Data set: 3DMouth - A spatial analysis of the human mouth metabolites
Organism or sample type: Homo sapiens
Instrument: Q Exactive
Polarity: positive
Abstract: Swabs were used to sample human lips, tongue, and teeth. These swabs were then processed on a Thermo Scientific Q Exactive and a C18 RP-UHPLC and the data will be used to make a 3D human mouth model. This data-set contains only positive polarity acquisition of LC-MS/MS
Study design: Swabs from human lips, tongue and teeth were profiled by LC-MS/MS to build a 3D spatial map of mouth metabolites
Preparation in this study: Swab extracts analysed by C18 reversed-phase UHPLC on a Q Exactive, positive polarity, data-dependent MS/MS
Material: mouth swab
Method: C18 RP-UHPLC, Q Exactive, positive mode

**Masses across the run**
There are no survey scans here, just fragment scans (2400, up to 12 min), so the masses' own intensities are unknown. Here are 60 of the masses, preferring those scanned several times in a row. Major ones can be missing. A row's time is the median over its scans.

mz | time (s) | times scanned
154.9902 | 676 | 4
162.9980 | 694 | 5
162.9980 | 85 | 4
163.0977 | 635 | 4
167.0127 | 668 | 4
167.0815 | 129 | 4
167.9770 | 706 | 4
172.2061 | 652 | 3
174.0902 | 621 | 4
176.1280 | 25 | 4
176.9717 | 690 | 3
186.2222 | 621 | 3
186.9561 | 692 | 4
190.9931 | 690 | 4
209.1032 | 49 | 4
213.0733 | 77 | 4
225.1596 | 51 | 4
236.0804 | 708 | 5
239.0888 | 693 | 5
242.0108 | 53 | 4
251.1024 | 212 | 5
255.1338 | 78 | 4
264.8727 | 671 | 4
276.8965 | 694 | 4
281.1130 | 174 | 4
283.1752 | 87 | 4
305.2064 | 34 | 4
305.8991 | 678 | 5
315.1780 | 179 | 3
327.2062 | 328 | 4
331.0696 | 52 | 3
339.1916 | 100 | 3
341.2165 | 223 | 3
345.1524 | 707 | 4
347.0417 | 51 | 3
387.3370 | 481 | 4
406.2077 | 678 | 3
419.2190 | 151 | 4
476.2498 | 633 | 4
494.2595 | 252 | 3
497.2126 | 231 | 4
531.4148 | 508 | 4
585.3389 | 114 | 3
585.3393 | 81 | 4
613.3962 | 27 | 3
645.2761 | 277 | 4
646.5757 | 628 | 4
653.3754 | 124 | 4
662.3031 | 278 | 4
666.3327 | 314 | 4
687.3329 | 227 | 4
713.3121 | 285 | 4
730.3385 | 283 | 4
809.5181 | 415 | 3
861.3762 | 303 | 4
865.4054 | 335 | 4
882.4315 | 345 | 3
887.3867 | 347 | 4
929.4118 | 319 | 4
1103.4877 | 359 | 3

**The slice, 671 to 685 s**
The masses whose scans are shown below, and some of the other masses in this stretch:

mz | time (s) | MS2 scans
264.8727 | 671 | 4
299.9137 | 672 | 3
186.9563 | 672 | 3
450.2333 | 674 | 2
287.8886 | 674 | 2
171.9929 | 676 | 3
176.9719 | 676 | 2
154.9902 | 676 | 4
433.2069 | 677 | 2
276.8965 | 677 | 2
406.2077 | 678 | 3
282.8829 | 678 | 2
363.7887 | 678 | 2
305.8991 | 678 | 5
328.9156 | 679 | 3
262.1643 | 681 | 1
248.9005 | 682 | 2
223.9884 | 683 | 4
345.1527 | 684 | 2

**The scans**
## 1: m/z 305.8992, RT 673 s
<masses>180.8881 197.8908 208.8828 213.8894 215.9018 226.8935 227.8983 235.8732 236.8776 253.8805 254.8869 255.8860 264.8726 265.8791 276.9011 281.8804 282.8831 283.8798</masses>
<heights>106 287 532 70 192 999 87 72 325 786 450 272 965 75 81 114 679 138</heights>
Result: Reads as inorganic or metal-containing ion. (p = 0.80)

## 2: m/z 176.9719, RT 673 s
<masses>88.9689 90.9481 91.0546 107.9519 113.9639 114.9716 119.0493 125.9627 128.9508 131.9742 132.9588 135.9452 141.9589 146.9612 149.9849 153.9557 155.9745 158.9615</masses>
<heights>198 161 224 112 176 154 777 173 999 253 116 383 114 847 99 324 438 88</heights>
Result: Reads as inorganic or metal-containing ion. (p = 0.80)

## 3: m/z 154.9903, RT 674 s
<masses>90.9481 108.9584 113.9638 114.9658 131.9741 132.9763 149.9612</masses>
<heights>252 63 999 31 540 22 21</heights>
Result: Reads as inorganic or metal-containing ion. (p = 0.80)

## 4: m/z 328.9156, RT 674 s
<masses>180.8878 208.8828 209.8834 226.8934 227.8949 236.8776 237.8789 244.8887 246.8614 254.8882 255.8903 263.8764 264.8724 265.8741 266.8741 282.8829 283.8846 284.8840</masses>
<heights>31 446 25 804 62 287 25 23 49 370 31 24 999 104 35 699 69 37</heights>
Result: Reads as inorganic or metal-containing ion. (p = 0.80)

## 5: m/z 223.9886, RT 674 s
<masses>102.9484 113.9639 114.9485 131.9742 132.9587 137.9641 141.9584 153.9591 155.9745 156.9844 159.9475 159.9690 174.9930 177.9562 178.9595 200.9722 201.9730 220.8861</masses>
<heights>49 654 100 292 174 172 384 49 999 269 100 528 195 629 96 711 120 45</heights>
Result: Reads as inorganic or metal-containing ion. (p = 0.80)

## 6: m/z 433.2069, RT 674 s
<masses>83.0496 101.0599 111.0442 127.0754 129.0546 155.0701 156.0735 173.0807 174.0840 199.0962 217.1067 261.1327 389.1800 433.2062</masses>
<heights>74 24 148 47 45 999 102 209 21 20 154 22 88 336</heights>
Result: [M+H]+ of C20H32O10; best candidate, uncertain: 1,4,7,14,17,20-hexaoxacyclohexacosane-8,13,21,26-tetrone, O=C1CCCCC(=O)OCCOCCOC(=O)CCCCC(=O)OCCOCCO1. (p = 0.67). Class: Carboxylic acids and derivatives.
Ranked candidates for C20H32O10 [M+H]+: 67% 1,4,7,14,17,20-hexaoxacyclohexacosane-8,13,21,26-tetrone, O=C1CCCCC(=O)OCCOCCOC(=O)CCCCC(=O)OCCOCCO1 | 33% other
Peaks: 83.0496: C5H7O+ | 111.0442: C6H7O2+ | 127.0754: C7H11O2+ | 129.0546: C6H9O3+ | 173.0807: C8H13O4+ | 217.1067: C10H17O5+ | 389.1800: C18H29O9+ (loss of C2H4O) | 433.2062: C20H33O10+ precursor

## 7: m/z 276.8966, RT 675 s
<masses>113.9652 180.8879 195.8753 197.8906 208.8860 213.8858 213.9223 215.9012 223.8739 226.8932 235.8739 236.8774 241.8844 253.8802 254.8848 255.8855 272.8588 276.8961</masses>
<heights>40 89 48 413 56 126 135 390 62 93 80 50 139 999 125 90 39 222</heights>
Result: Reads as inorganic or metal-containing ion. (p = 0.80)

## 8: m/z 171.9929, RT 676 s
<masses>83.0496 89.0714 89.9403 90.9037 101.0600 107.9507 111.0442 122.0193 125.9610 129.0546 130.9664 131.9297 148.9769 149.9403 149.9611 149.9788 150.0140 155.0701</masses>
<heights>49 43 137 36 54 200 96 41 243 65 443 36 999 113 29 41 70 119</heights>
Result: Reads as inorganic or metal-containing ion. (p = 0.80)

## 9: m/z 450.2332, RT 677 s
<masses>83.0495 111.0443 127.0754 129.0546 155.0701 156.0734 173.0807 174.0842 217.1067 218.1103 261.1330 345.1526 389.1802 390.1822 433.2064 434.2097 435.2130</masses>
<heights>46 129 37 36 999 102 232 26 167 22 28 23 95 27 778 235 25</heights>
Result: [M+NH4]+ of C20H32O10, probably 1,4,7,14,17,20-hexaoxacyclohexacosane-8,13,21,26-tetrone, O=C1CCCCC(=O)OCCOCCOC(=O)CCCCC(=O)OCCOCCO1. (p = 0.74). Class: Carboxylic acids and derivatives.
Ranked candidates for C20H32O10 [M+NH4]+: 74% 1,4,7,14,17,20-hexaoxacyclohexacosane-8,13,21,26-tetrone, O=C1CCCCC(=O)OCCOCCOC(=O)CCCCC(=O)OCCOCCO1 | 26% other
Peaks: 83.0495: C5H7O+ | 111.0443: C6H7O2+ | 173.0807: C8H13O4+ | 217.1067: C10H17O5+ | 389.1802: C18H29O9+ (loss of C2H7NO) | 433.2064: C20H33O10+ (loss of NH3)

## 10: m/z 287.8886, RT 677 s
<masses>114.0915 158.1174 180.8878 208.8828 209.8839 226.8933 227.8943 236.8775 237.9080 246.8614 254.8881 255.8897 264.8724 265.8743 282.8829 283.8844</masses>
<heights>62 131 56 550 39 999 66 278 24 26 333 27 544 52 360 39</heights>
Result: Reads as inorganic or metal-containing ion. (p = 0.80)

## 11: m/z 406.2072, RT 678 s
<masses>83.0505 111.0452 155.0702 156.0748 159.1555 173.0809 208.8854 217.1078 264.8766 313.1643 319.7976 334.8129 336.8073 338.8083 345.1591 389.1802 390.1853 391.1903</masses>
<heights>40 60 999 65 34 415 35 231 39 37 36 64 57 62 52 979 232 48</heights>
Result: [M+NH4]+ of C18H28O9; a weak lead is 1,4,7,14,17-pentaoxacyclotricosane-8,13,18,23-tetrone, O=C1CCCCC(=O)OCCOC(=O)CCCCC(=O)OCCOCCO1 or something close to it. (p = 0.53). Class: Carboxylic acids and derivatives.
Ranked candidates for C18H28O9 [M+NH4]+: 49% 1,4,7,14,17-pentaoxacyclotricosane-8,13,18,23-tetrone, O=C1CCCCC(=O)OCCOC(=O)CCCCC(=O)OCCOCCO1 | 51% other
Peaks: 83.0505: C5H7O+ | 111.0452: C6H7O2+ | 173.0809: C8H13O4+ | 217.1078: C10H17O5+ (loss of C8H15NO4) | 389.1802: C18H29O9+ (loss of NH3)

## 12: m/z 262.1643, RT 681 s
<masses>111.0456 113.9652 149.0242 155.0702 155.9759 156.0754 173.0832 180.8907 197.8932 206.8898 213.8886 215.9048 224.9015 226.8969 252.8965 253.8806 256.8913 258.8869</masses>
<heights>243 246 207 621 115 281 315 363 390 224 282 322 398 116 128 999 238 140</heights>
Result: Tentative composition C12H24NO5+. This spectrum alone may not be enough to confirm it. Some main peaks are unassigned, so the spectrum may be mixed.

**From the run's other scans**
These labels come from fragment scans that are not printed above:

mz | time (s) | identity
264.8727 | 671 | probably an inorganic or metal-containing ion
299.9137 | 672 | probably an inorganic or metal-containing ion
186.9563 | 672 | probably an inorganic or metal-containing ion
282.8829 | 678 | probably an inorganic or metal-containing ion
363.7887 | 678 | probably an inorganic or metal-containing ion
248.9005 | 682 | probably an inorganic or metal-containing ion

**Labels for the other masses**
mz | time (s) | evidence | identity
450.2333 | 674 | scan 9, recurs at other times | likely 1,4,7,14,17,20-hexaoxacyclohexacosane-8,13,21,26-tetrone, C20H32O10 [M+NH4]+, usually a lab contaminant (perhaps background, or a peak's tail)
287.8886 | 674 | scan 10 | probably an inorganic or metal-containing ion
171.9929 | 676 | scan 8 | probably an inorganic or metal-containing ion
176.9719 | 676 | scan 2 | probably an inorganic or metal-containing ion
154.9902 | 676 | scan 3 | probably an inorganic or metal-containing ion
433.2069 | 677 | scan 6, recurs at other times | tentatively 1,4,7,14,17,20-hexaoxacyclohexacosane-8,13,21,26-tetrone, C20H32O10 [M+H]+, usually a lab contaminant (perhaps background, or a peak's tail)
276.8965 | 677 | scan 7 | probably an inorganic or metal-containing ion
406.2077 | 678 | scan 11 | tentatively 1,4,7,14,17-pentaoxacyclotricosane-8,13,18,23-tetrone or an isomer, C18H28O9 [M+NH4]+, usually a lab contaminant
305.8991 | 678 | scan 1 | probably an inorganic or metal-containing ion
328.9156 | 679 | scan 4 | probably an inorganic or metal-containing ion
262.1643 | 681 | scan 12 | tentatively C12H24NO5+ (the spectrum may be mixed)
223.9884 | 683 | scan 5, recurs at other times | probably an inorganic or metal-containing ion (perhaps background, or a peak's tail)
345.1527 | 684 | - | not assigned